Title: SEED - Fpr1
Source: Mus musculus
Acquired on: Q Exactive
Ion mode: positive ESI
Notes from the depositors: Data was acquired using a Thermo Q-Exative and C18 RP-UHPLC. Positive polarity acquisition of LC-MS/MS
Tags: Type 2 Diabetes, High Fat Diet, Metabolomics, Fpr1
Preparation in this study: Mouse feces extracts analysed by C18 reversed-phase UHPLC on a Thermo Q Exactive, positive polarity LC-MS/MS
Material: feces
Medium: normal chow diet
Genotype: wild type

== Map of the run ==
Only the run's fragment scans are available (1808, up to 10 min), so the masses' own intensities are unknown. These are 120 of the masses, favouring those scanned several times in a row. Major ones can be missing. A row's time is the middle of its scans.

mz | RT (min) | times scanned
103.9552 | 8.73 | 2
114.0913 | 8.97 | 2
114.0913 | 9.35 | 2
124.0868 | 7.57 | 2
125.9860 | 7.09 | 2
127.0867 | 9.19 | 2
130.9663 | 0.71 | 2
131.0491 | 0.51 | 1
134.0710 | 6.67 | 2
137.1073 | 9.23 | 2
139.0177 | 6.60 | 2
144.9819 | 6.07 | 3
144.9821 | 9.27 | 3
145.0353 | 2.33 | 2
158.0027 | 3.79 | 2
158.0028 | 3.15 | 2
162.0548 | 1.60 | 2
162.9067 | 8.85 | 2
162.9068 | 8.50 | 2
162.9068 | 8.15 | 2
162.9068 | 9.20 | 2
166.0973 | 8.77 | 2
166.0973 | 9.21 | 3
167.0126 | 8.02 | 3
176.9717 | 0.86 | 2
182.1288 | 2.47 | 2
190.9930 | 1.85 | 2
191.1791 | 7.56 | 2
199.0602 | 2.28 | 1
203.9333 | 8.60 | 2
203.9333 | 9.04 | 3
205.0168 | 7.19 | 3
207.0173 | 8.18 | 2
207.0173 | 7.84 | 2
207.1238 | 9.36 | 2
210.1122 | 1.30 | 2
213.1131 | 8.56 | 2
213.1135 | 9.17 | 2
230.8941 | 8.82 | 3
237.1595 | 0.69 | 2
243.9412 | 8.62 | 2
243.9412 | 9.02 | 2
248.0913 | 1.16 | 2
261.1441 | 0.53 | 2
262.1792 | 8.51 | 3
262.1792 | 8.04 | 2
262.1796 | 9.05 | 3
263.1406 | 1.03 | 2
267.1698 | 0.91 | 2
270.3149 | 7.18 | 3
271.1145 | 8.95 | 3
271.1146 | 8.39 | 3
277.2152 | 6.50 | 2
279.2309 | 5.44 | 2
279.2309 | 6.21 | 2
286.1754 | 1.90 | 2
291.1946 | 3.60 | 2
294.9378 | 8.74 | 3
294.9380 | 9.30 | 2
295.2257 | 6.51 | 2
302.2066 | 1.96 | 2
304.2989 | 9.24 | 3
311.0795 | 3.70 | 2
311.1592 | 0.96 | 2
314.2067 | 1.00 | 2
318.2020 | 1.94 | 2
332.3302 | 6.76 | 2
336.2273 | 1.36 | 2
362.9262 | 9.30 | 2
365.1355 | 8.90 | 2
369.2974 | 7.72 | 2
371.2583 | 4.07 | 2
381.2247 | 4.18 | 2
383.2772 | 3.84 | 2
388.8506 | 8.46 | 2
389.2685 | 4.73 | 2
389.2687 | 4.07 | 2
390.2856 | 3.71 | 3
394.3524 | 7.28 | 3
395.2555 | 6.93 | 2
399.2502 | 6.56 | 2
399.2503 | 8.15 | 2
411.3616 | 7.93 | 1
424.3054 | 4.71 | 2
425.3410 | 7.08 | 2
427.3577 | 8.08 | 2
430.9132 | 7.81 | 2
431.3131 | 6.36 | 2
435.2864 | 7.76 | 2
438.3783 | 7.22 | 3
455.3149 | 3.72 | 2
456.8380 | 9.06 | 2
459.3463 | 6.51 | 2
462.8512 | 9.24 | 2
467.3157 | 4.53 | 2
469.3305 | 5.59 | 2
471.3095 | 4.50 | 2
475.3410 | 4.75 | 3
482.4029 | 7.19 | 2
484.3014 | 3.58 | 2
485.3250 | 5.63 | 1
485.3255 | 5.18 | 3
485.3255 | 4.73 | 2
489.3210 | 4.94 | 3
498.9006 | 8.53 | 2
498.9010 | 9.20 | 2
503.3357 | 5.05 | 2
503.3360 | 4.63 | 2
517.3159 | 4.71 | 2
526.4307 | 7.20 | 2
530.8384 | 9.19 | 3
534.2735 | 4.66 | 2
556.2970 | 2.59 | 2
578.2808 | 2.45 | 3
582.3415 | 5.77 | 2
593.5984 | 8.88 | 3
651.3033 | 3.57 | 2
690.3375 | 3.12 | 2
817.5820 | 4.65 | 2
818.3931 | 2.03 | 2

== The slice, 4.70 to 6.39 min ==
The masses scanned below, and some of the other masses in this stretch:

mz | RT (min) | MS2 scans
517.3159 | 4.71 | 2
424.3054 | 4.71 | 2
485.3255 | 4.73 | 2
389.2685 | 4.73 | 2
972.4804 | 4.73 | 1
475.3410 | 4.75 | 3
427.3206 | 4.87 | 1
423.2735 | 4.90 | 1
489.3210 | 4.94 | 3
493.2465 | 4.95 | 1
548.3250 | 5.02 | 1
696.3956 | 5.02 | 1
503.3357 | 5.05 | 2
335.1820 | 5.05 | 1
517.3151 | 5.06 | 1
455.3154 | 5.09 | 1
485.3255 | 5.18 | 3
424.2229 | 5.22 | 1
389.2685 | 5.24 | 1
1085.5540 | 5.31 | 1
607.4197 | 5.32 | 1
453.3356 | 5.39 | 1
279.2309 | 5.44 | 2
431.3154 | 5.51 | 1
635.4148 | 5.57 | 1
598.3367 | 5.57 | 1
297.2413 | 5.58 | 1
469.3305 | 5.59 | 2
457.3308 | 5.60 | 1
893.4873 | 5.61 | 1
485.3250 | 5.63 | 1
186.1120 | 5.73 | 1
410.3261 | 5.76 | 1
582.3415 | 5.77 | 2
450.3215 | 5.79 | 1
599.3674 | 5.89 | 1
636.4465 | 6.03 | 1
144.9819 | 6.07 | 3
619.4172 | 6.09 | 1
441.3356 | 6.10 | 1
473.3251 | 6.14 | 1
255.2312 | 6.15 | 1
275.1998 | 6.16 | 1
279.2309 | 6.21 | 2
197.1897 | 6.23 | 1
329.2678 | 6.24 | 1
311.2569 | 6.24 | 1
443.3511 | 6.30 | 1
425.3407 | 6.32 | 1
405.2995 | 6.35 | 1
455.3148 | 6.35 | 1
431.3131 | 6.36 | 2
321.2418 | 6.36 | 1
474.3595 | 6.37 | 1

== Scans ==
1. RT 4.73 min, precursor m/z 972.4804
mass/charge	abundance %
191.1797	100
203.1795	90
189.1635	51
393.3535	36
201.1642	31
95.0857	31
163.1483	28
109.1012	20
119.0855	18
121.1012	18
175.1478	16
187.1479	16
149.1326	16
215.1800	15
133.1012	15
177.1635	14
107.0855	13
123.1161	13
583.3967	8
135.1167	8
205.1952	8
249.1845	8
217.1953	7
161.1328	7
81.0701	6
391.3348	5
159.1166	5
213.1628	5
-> Likely formula C47H70O20 ([M+NH4]+, ion C47H74NO20+). Class: Prenol lipids.
Peak formulas, by exact mass:
583.3967 = C36H55O6+
391.3348 = C29H43+
249.1845 = C16H25O2+
217.1953 = C16H25+
215.1800 = C16H23+
213.1628 = C16H21+
205.1952 = C15H25+
203.1795 = C15H23+
201.1642 = C15H21+
191.1797 = C14H23+
189.1635 = C14H21+
187.1479 = C14H19+
177.1635 = C13H21+
175.1478 = C13H19+
163.1483 = C12H19+
161.1328 = C12H17+
159.1166 = C12H15+
149.1326 = C11H17+
135.1167 = C10H15+
133.1012 = C10H13+
123.1161 = C9H15+
121.1012 = C9H13+
119.0855 = C9H11+
109.1012 = C8H13+
107.0855 = C8H11+
95.0857 = C7H11+
81.0701 = C6H9+
Ranked candidates for C47H70O20 [M+NH4]+:
0.24 CC1(C)CCC2(C(=O)OC3OC(CO)C(O)C(O)C3O)CCC3(C)C(=CCC4C5(C)CCC(OC6OC(C(=O)O)C7OC(O)(C(=O)O)C(OCC(=O)O)OC7C6O)C(C)(C)C5CCC43C)C2C1
0.07 CC1(C)CCC2(C(=O)OC3OC(CO)C(O)C(O)C3O)CCC3(C)C(=CCC4C5(C)CCC(OC6OC(C(=O)O)C(O)C7OC(O)(C(=O)O)C(OCC(=O)O)OC67)C(C)(C)C5CCC43C)C2C1
0.69 other

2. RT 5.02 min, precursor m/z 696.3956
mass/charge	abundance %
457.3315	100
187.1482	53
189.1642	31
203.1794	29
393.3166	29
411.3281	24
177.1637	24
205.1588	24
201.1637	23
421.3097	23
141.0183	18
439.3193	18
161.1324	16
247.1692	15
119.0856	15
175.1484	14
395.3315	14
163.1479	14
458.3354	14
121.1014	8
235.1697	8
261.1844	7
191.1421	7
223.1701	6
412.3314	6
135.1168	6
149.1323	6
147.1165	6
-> [M+NH4]+ of C36H54O12; probably Medicagenic acid 3-O-b-glucuronide, CC1(C)CCC2(C(=O)O)CCC3(C)C(=CCC4C5(C)CC(O)C(OC6OC(C(=O)O)C(O)C(O)C6O)C(C)(C(=O)O)C5CCC43C)C2C1 or a near isomer.
Peak formulas, by exact mass:
457.3315 = C29H45O4+
439.3193 = C29H43O3+
421.3097 = C29H41O2+
395.3315 = C28H43O+
393.3166 = C28H41O+
261.1844 = C17H25O2+
247.1692 = C16H23O2+
235.1697 = C15H23O2+
223.1701 = C14H23O2+
205.1588 = C14H21O+
203.1794 = C15H23+
201.1637 = C15H21+
191.1421 = C13H19O+
189.1642 = C14H21+
187.1482 = C14H19+
177.1637 = C13H21+
175.1484 = C13H19+
163.1479 = C12H19+
161.1324 = C12H17+
149.1323 = C11H17+
147.1165 = C11H15+
141.0183 = C6H5O4+
135.1168 = C10H15+
121.1014 = C9H13+
119.0856 = C9H11+
Ranked candidates for C36H54O12 [M+NH4]+:
0.10 Medicagenic acid 3-O-b-glucuronide, CC1(C)CCC2(C(=O)O)CCC3(C)C(=CCC4C5(C)CC(O)C(OC6OC(C(=O)O)C(O)C(O)C6O)C(C)(C(=O)O)C5CCC43C)C2C1
0.90 other

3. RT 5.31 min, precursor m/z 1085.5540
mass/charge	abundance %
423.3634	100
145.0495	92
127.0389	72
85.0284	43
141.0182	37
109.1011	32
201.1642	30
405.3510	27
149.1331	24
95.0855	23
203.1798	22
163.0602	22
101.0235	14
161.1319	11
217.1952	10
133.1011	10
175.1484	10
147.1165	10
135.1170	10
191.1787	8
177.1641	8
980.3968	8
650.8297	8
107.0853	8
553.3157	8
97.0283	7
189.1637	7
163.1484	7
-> Likely formula C54H84O22 ([M+H]+, ion C54H85O22+).
Peak formulas, by exact mass:
423.3634 = C30H47O+
405.3510 = C30H45+
217.1952 = C16H25+
203.1798 = C15H23+
201.1642 = C15H21+
191.1787 = C14H23+
189.1637 = C14H21+
177.1641 = C13H21+
175.1484 = C13H19+
163.1484 = C12H19+
163.0602 = C6H11O5+
161.1319 = C12H17+
149.1331 = C11H17+
147.1165 = C11H15+
145.0495 = C6H9O4+
141.0182 = C6H5O4+
135.1170 = C10H15+
133.1011 = C10H13+
127.0389 = C6H7O3+
109.1011 = C8H13+
107.0853 = C8H11+
101.0235 = C4H5O3+
97.0283 = C5H5O2+
95.0855 = C7H11+
85.0284 = C4H5O2+
Ranked candidates for C54H84O22 [M+H]+:
0.23 CC1=C(O)C(=O)CC(OC2CC(C)(C)CC3C4=CCC5C6(C)CCC(OC7OC(C(=O)O)C(O)C(O)C7OC7OC(CO)C(O)C(O)C7OC7OC(CO)C(O)C(O)C7O)C(C)(CO)C6CCC5(C)C4(C)CCC23C)O1
0.03 CC1=C(O)C(=O)CC(OC23CCC(C)(C)CC2C2=CCC4C5(C)CCC(OC6OC(C(=O)O)C(O)C(O)C6OC6OC(CO)C(O)C(O)C6OC6OC(CO)C(O)C(O)C6O)C(C)(CO)C5CCC4(C)C2(C)CC3C)O1
0.74 other

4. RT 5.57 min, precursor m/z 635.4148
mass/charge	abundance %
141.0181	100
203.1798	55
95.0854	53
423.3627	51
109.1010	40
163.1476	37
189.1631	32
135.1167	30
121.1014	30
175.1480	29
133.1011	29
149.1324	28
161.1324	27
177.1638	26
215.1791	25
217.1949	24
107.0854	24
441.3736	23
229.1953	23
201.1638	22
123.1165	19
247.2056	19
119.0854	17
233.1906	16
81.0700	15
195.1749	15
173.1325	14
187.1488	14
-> Likely formula C36H58O9 ([M+H]+, ion C36H59O9+).
Peak formulas, by exact mass:
441.3736 = C30H49O2+
423.3627 = C30H47O+
247.2056 = C17H27O+
233.1906 = C16H25O+
229.1953 = C17H25+
217.1949 = C16H25+
215.1791 = C16H23+
203.1798 = C15H23+
201.1638 = C15H21+
195.1749 = C13H23O+
189.1631 = C14H21+
187.1488 = C14H19+
177.1638 = C13H21+
175.1480 = C13H19+
173.1325 = C13H17+
163.1476 = C12H19+
161.1324 = C12H17+
149.1324 = C11H17+
141.0181 = C6H5O4+
135.1167 = C10H15+
133.1011 = C10H13+
123.1165 = C9H15+
121.1014 = C9H13+
119.0854 = C9H11+
109.1010 = C8H13+
107.0854 = C8H11+
95.0854 = C7H11+
81.0700 = C6H9+
Ranked candidates for C36H58O9 [M+H]+:
0.17 soyasapogenol B 3-O-beta-glucuronide, CC1(C)CC(O)C2(C)CCC3(C)C(=CCC4C5(C)CCC(OC6OC(C(=O)O)C(O)C(O)C6O)C(C)(CO)C5CCC43C)C2C1
0.83 other

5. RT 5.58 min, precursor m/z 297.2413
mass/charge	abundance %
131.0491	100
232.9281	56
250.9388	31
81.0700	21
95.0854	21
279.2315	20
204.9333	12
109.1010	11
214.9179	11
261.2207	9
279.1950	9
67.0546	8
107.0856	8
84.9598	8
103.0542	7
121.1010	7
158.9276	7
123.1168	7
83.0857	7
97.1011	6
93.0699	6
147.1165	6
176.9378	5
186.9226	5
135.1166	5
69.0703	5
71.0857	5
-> Ion formula probably C18H33O3+.

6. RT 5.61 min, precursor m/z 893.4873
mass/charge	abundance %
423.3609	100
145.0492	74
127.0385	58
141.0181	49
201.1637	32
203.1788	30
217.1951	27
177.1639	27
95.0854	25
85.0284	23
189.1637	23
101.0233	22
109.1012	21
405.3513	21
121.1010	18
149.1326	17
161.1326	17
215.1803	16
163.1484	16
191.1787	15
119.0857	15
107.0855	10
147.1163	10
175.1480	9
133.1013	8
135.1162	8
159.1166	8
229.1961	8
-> Ion formula probably C47H73O16+.
Peak formulas, by exact mass:
423.3609 = C30H47O+
405.3513 = C30H45+
229.1961 = C17H25+
217.1951 = C16H25+
215.1803 = C16H23+
203.1788 = C15H23+
201.1637 = C15H21+
191.1787 = C14H23+
189.1637 = C14H21+
177.1639 = C13H21+
175.1480 = C13H19+
163.1484 = C12H19+
161.1326 = C12H17+
159.1166 = C12H15+
149.1326 = C11H17+
147.1163 = C11H15+
145.0492 = C6H9O4+
141.0181 = C6H5O4+
135.1162 = C10H15+
133.1013 = C10H13+
127.0385 = C6H7O3+
121.1010 = C9H13+
119.0857 = C9H11+
109.1012 = C8H13+
107.0855 = C8H11+
101.0233 = C4H5O3+
95.0854 = C7H11+
85.0284 = C4H5O2+

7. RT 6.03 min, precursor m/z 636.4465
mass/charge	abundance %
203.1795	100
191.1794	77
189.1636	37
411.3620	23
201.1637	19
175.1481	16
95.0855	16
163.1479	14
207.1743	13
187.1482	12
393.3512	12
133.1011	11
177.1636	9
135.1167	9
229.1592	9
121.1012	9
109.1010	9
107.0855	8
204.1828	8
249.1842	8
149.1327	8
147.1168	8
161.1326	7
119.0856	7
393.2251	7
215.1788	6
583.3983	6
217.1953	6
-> [M+NH4]+ of C36H58O8; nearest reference CC1(C)CCC2(C(=O)OC3OC(CO)C(O)C(O)C3O)CCC3(C)C(=CCC4C5(C)CCC(O)C(C)(C)C5CCC43C)C2C1, or a close isomer. Class: Lipids and lipid-like molecules / Prenol lipids.
Peak formulas, by exact mass:
203.1795 = C15H23+
201.1637 = C15H21+
191.1794 = C14H23+
189.1636 = C14H21+
177.1636 = C13H21+
175.1481 = C13H19+
163.1479 = C12H19+
161.1326 = C12H17+
149.1327 = C11H17+
147.1168 = C11H15+
135.1167 = C10H15+
133.1011 = C10H13+
121.1012 = C9H13+
119.0856 = C9H11+
109.1010 = C8H13+
107.0855 = C8H11+
95.0855 = C7H11+

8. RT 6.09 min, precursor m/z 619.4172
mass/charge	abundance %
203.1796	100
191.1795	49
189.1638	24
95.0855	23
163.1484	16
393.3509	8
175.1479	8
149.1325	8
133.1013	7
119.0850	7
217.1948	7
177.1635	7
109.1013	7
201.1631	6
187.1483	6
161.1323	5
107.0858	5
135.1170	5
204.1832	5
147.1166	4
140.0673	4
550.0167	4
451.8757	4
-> [M+H]+ of C36H58O8; probably CC1(C)CCC2(C(=O)OC3OC(CO)C(O)C(O)C3O)CCC3(C)C(=CCC4C5(C)CCC(O)C(C)(C)C5CCC43C)C2C1 or a near isomer. Class: Prenol lipids.
Peak formulas, by exact mass:
393.3509 = C29H45+
217.1948 = C16H25+
203.1796 = C15H23+
201.1631 = C15H21+
191.1795 = C14H23+
189.1638 = C14H21+
187.1483 = C14H19+
177.1635 = C13H21+
175.1479 = C13H19+
163.1484 = C12H19+
161.1323 = C12H17+
149.1325 = C11H17+
147.1166 = C11H15+
135.1170 = C10H15+
133.1013 = C10H13+
119.0850 = C9H11+
109.1013 = C8H13+
107.0858 = C8H11+
95.0855 = C7H11+
Ranked candidates for C36H58O8 [M+H]+:
0.28 CC1(C)CCC2(C(=O)OC3OC(CO)C(O)C(O)C3O)CCC3(C)C(=CCC4C5(C)CCC(O)C(C)(C)C5CCC43C)C2C1
0.09 Vitalboside A, CC1(C)CCC2(C(=O)O)CCC3(C)C(=CCC4C5(C)CCC(OC6OC(CO)C(O)C(O)C6O)C(C)(C)C5CCC43C)C2C1
0.05 CC1CCC2(C(=O)OC3OC(CO)C(O)C(O)C3O)CCC3(C)C(=CCC4C5(C)CCC(O)C(C)(C)C5CCC43C)C2C1C
0.03 CC1(C)CCC2(C(=O)OC(C=O)C(O)C(O)C(O)CO)CCC3(C)C(=CCC4C5(C)CCC(O)C(C)(C)C5CCC43C)C2C1
0.55 other

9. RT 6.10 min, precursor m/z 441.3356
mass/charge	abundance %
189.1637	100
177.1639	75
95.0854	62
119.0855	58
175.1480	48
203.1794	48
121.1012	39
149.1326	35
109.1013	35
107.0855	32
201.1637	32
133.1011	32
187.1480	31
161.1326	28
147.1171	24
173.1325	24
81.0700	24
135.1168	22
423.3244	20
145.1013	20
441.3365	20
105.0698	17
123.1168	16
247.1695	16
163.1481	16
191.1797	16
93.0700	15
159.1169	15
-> Composition C29H45O3+; not identified further. Class: Prenol lipids.
Peak formulas, by exact mass:
441.3365 = C29H45O3+ (precursor)
423.3244 = C29H43O2+ loss of H2O
247.1695 = C16H23O2+
203.1794 = C15H23+
201.1637 = C15H21+
191.1797 = C14H23+
189.1637 = C14H21+
187.1480 = C14H19+
177.1639 = C13H21+
175.1480 = C13H19+
173.1325 = C13H17+
163.1481 = C12H19+
161.1326 = C12H17+
159.1169 = C12H15+
149.1326 = C11H17+
147.1171 = C11H15+
145.1013 = C11H13+
135.1168 = C10H15+
133.1011 = C10H13+
123.1168 = C9H15+
121.1012 = C9H13+
119.0855 = C9H11+
109.1013 = C8H13+
107.0855 = C8H11+
105.0698 = C8H9+
95.0854 = C7H11+
93.0700 = C7H9+
81.0700 = C6H9+

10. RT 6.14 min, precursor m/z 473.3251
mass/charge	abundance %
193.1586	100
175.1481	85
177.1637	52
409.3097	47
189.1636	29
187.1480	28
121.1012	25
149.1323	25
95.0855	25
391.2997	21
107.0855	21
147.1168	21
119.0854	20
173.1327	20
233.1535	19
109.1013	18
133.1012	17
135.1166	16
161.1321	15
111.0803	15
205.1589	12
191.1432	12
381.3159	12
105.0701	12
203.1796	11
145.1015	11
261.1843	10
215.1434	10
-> Level 3: related to the [M+H]+ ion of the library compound, C=C(C)C1CCC2(C(=O)O)CCC3(C)C(CCC4C5(C)CCC(=O)C(C)(C)C5C(O)CC43C)C12, with +O -CH2 (+1.9793 Da). Formula C29H44O5, [M+H]+. The scaffold is a hypothesis.
Peak formulas, by exact mass:
409.3097 = C28H41O2+ loss of CH2O2 + H2O
391.2997 = C28H39O+
233.1535 = C15H21O2+
215.1434 = C15H19O+
205.1589 = C14H21O+
203.1796 = C15H23+
193.1586 = C13H21O+
191.1432 = C13H19O+
189.1636 = C14H21+
187.1480 = C14H19+
177.1637 = C13H21+
175.1481 = C13H19+
173.1327 = C13H17+
161.1321 = C12H17+
149.1323 = C11H17+
147.1168 = C11H15+
145.1015 = C11H13+
135.1166 = C10H15+
133.1012 = C10H13+
121.1012 = C9H13+
119.0854 = C9H11+
111.0803 = C7H11O+
109.1013 = C8H13+
107.0855 = C8H11+
105.0701 = C8H9+
95.0855 = C7H11+

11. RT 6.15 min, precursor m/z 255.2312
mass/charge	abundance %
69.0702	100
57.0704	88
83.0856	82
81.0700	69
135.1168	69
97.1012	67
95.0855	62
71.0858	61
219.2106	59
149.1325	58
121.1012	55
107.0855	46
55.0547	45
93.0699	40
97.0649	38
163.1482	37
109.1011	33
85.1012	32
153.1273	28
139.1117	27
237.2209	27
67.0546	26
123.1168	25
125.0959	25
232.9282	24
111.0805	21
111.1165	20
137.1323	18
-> Composition C16H31O2+; not identified further. Class: Fatty Acyls.
Peak formulas, by exact mass:
237.2209 = C16H29O+ loss of H2O
219.2106 = C16H27+ loss of 2 H2O
153.1273 = C10H17O+
139.1117 = C9H15O+
137.1323 = C10H17+
135.1168 = C10H15+
125.0959 = C8H13O+
123.1168 = C9H15+
121.1012 = C9H13+
111.1165 = C8H15+
111.0805 = C7H11O+
109.1011 = C8H13+
107.0855 = C8H11+
97.1012 = C7H13+
97.0649 = C6H9O+
95.0855 = C7H11+
93.0699 = C7H9+
85.1012 = C6H13+
83.0856 = C6H11+
81.0700 = C6H9+
71.0858 = C5H11+
69.0702 = C5H9+
67.0546 = C5H7+
57.0704 = C4H9+
55.0547 = C4H7+

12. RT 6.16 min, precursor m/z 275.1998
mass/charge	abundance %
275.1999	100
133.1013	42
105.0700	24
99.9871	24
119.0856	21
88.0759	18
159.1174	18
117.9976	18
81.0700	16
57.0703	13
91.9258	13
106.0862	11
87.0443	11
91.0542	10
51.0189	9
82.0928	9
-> Composition C18H27O2+; not identified further.
Peak formulas, by exact mass:
275.1999 = C18H27O2+ (precursor)
159.1174 = C12H15+
133.1013 = C10H13+
119.0856 = C9H11+
105.0700 = C8H9+
91.0542 = C7H7+
87.0443 = C4H7O2+
81.0700 = C6H9+
57.0703 = C4H9+

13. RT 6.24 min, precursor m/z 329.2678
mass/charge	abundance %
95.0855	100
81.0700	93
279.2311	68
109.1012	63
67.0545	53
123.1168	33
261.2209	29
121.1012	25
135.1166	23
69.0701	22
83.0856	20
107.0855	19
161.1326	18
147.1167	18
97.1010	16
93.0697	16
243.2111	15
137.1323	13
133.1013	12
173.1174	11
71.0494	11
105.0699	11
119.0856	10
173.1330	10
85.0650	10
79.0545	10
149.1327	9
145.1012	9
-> Likely formula C19H36O4 ([M+H]+, ion C19H37O4+).
Peak formulas, by exact mass:
279.2311 = C18H31O2+
261.2209 = C18H29O+
243.2111 = C18H27+
173.1330 = C13H17+
173.1174 = C9H17O3+
161.1326 = C12H17+
149.1327 = C11H17+
147.1167 = C11H15+
145.1012 = C11H13+
137.1323 = C10H17+
135.1166 = C10H15+
133.1013 = C10H13+
123.1168 = C9H15+
121.1012 = C9H13+
119.0856 = C9H11+
109.1012 = C8H13+
107.0855 = C8H11+
105.0699 = C8H9+
97.1010 = C7H13+
95.0855 = C7H11+
93.0697 = C7H9+
85.0650 = C5H9O+
83.0856 = C6H11+
81.0700 = C6H9+
79.0545 = C6H7+
71.0494 = C4H7O+
69.0701 = C5H9+
67.0545 = C5H7+

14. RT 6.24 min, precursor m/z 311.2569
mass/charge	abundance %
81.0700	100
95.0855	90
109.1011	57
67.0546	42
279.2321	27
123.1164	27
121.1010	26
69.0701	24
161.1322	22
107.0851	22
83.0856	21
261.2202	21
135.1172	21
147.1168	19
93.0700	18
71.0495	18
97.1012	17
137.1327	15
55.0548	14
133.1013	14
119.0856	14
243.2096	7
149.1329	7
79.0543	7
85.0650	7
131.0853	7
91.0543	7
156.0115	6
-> Elutes with scan 13, and the two masses fit one molecule, C19H36O4, as [M+H]+ there and [M+H-H2O]+ here. The ion is then C19H35O3+.
Peak formulas, by exact mass:
279.2321 = C18H31O2+ loss of CH4O
261.2202 = C18H29O+
243.2096 = C18H27+
161.1322 = C12H17+
149.1329 = C11H17+
147.1168 = C11H15+
137.1327 = C10H17+
135.1172 = C10H15+
133.1013 = C10H13+
131.0853 = C10H11+
123.1164 = C9H15+
121.1010 = C9H13+
119.0856 = C9H11+
109.1011 = C8H13+
107.0851 = C8H11+
97.1012 = C7H13+
95.0855 = C7H11+
93.0700 = C7H9+
91.0543 = C7H7+
85.0650 = C5H9O+
83.0856 = C6H11+
81.0700 = C6H9+
79.0543 = C6H7+
71.0495 = C4H7O+
69.0701 = C5H9+
67.0546 = C5H7+
55.0548 = C4H7+

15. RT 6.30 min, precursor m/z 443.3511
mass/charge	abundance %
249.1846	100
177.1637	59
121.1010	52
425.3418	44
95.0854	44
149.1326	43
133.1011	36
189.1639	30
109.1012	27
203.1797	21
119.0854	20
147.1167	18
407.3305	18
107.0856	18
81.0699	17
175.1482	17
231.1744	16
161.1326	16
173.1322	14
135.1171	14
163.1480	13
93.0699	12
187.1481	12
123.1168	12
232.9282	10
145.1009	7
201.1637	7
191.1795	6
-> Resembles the [M+H]+ spectrum of Soyaspongenol C (CC1(C)C=CC2(C)CCC3(C)C(=CCC4C5(C)CCC(O)C(C)(CO)C5CCC43C)C2C1, m/z 441.3727); the precursor differs by +O -CH2. Likely C29H46O3, observed as [M+H]+. Treat the relationship as a lead only.
Peak formulas, by exact mass:
425.3418 = C29H45O2+ loss of H2O
249.1846 = C16H25O2+
231.1744 = C16H23O+
203.1797 = C15H23+
201.1637 = C15H21+
191.1795 = C14H23+
189.1639 = C14H21+
187.1481 = C14H19+
177.1637 = C13H21+
175.1482 = C13H19+
173.1322 = C13H17+
163.1480 = C12H19+
161.1326 = C12H17+
149.1326 = C11H17+
147.1167 = C11H15+
145.1009 = C11H13+
135.1171 = C10H15+
133.1011 = C10H13+
123.1168 = C9H15+
121.1010 = C9H13+
119.0854 = C9H11+
109.1012 = C8H13+
107.0856 = C8H11+
95.0854 = C7H11+
93.0699 = C7H9+
81.0699 = C6H9+

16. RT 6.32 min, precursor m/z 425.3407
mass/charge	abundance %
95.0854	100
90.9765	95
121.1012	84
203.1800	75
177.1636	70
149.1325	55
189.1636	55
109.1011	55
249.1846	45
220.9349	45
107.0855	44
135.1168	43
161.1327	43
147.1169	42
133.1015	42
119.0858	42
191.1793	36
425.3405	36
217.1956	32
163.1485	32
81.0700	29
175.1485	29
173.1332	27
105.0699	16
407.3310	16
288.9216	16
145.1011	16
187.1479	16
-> Elutes with scan 15, and together they fit one molecule, C29H46O3, as [M+H]+ there and [M+H-H2O]+ here. So this ion is probably C29H45O2+.
Peak formulas, by exact mass:
425.3405 = C29H45O2+ (precursor)
407.3310 = C29H43O+ loss of H2O
249.1846 = C16H25O2+
217.1956 = C16H25+
203.1800 = C15H23+
191.1793 = C14H23+
189.1636 = C14H21+
187.1479 = C14H19+
177.1636 = C13H21+
175.1485 = C13H19+
173.1332 = C13H17+
163.1485 = C12H19+
161.1327 = C12H17+
149.1325 = C11H17+
147.1169 = C11H15+
145.1011 = C11H13+
135.1168 = C10H15+
133.1015 = C10H13+
121.1012 = C9H13+
119.0858 = C9H11+
109.1011 = C8H13+
107.0855 = C8H11+
105.0699 = C8H9+
95.0854 = C7H11+
81.0700 = C6H9+

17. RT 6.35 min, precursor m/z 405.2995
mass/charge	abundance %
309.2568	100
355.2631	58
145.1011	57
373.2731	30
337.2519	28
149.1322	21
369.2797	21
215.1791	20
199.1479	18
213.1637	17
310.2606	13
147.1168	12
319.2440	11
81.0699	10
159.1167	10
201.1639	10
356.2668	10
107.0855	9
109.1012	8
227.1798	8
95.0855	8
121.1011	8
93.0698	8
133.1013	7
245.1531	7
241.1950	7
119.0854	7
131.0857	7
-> [M+H]+, C25H40O4, COC(=O)CCC(C)C1CCC2C3CCC4CC(O)CCC4(C)C3CC(=O)C12C, methyl (3alpha)-3-hydroxy-12-oxocholan-24-oate [level 2] Stereochemistry is not determined. Class: Steroids and steroid derivatives.
Peak formulas, by exact mass:
373.2731 = C24H37O3+ loss of CH4O
369.2797 = C25H37O2+ loss of 2 H2O
355.2631 = C24H35O2+
337.2519 = C24H33O+
309.2568 = C23H33+
245.1531 = C16H21O2+
241.1950 = C18H25+
227.1798 = C17H23+
215.1791 = C16H23+
213.1637 = C16H21+
201.1639 = C15H21+
199.1479 = C15H19+
159.1167 = C12H15+
149.1322 = C11H17+
147.1168 = C11H15+
145.1011 = C11H13+
133.1013 = C10H13+
131.0857 = C10H11+
121.1011 = C9H13+
119.0854 = C9H11+
109.1012 = C8H13+
107.0855 = C8H11+
95.0855 = C7H11+
93.0698 = C7H9+
81.0699 = C6H9+

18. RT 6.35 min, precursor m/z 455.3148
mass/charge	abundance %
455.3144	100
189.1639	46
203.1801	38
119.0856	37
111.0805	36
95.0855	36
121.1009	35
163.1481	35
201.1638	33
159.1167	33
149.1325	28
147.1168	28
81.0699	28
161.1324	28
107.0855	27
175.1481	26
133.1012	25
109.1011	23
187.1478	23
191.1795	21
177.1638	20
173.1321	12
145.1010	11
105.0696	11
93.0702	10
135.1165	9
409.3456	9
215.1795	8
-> Level 3: related to the [M+H-H2O]+ ion of Asiatic Acid, CC1CCC2(C(=O)O)CCC3(C)C(=CCC4C5(C)CC(O)C(O)C(C)(CO)C5CCC43C)C2C1C, with -CH4 (-16.0313 Da). That gives C29H43O4+. Treat the relationship as a lead only.
Peak formulas, by exact mass:
455.3144 = C29H43O4+ (precursor)
215.1795 = C16H23+
203.1801 = C15H23+
201.1638 = C15H21+
191.1795 = C14H23+
189.1639 = C14H21+
187.1478 = C14H19+
177.1638 = C13H21+
175.1481 = C13H19+
173.1321 = C13H17+
163.1481 = C12H19+
161.1324 = C12H17+
159.1167 = C12H15+
149.1325 = C11H17+
147.1168 = C11H15+
145.1010 = C11H13+
135.1165 = C10H15+
133.1012 = C10H13+
121.1009 = C9H13+
119.0856 = C9H11+
109.1011 = C8H13+
107.0855 = C8H11+
105.0696 = C8H9+
95.0855 = C7H11+
93.0702 = C7H9+
81.0699 = C6H9+

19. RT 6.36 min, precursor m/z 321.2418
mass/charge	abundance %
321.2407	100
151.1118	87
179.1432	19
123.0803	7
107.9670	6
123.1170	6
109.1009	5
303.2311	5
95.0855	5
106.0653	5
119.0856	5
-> Composition C20H33O3+; not identified further.
Peak formulas, by exact mass:
321.2407 = C20H33O3+ (precursor)
303.2311 = C20H31O2+ loss of H2O
179.1432 = C12H19O+
151.1118 = C10H15O+
123.1170 = C9H15+
123.0803 = C8H11O+
119.0856 = C9H11+
109.1009 = C8H13+
95.0855 = C7H11+

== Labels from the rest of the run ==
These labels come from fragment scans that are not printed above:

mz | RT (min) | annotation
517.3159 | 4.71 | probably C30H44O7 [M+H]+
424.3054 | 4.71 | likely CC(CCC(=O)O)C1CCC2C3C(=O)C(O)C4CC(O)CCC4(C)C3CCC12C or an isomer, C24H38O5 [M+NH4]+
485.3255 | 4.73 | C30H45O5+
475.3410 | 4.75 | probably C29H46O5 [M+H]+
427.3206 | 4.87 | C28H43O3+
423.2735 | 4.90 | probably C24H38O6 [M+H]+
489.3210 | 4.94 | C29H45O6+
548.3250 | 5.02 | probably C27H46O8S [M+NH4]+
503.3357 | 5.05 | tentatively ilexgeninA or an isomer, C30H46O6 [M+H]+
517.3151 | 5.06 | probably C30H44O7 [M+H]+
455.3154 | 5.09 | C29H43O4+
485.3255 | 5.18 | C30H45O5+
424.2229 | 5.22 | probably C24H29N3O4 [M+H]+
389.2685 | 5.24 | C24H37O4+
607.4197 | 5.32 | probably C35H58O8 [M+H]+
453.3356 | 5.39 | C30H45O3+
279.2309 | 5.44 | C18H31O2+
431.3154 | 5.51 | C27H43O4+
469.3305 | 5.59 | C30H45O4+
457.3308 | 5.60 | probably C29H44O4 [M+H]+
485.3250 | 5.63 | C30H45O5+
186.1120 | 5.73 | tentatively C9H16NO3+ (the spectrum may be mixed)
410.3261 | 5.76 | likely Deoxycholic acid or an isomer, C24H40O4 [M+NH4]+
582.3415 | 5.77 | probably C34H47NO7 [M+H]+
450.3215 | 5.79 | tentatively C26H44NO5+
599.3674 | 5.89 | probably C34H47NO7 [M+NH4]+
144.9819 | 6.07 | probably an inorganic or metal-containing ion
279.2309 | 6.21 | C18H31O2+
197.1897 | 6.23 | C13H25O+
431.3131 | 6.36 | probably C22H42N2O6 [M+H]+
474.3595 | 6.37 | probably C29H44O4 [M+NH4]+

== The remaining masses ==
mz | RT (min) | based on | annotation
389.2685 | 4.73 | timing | probably [M+H-H2O]+ of the molecule that gives 424.3054 (C24H38O5)
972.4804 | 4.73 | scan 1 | probably C47H70O20 [M+NH4]+
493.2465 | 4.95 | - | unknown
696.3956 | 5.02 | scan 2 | likely Medicagenic acid 3-O-b-glucuronide or an isomer, C36H54O12 [M+NH4]+
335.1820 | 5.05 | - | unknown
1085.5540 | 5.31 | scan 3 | probably C54H84O22 [M+H]+
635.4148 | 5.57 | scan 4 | probably C36H58O9 [M+H]+
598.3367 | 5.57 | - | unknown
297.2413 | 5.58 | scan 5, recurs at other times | tentatively C18H33O3+ (perhaps background, or a peak's tail)
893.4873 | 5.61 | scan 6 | tentatively C47H73O16+
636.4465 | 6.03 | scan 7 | tentatively CC1(C)CCC2(C(=O)OC3OC(CO)C(O)C(O)C3O)CCC3(C)C(=CCC4C5(C)CCC(O)C(C)(C)C5CCC43C)C2C1 or an isomer, C36H58O8 [M+NH4]+
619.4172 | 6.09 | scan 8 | likely CC1(C)CCC2(C(=O)OC3OC(CO)C(O)C(O)C3O)CCC3(C)C(=CCC4C5(C)CCC(O)C(C)(C)C5CCC43C)C2C1 or an isomer, C36H58O8 [M+H]+
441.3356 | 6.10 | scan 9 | C29H45O3+
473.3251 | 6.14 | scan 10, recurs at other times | probably C29H44O5 [M+H]+ (perhaps background, or a peak's tail)
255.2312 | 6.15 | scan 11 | C16H31O2+
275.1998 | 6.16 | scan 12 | C18H27O2+
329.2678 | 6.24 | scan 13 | probably C19H36O4 [M+H]+
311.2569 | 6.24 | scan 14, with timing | probably [M+H-H2O]+ of the molecule that gives 329.2678 (C19H36O4)
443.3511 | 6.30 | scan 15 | probably C29H46O3 [M+H]+
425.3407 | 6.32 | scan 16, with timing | probably [M+H-H2O]+ of the molecule that gives 443.3511 (C29H46O3)
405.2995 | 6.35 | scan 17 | putatively methyl (3alpha)-3-hydroxy-12-oxocholan-24-oate, C25H40O4 [M+H]+
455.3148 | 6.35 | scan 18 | C29H43O4+
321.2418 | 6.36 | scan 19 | C20H33O3+

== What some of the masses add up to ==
- At 4.71 min, 2 masses probably come from one molecule, likely CC(CCC(=O)O)C1CCC2C3C(=O)C(O)C4CC(O)CCC4(C)C3CCC12C or an isomer (C24H38O5): 424.3054 [M+NH4]+ and 389.2685 [M+H-H2O]+.
- At 6.24 min, 2 masses probably come from one molecule, C19H36O4: 329.2678 [M+H]+ and 311.2569 [M+H-H2O]+.
- At 6.30 min, 2 masses probably come from one molecule, C29H46O3: 443.3511 [M+H]+ and 425.3407 [M+H-H2O]+.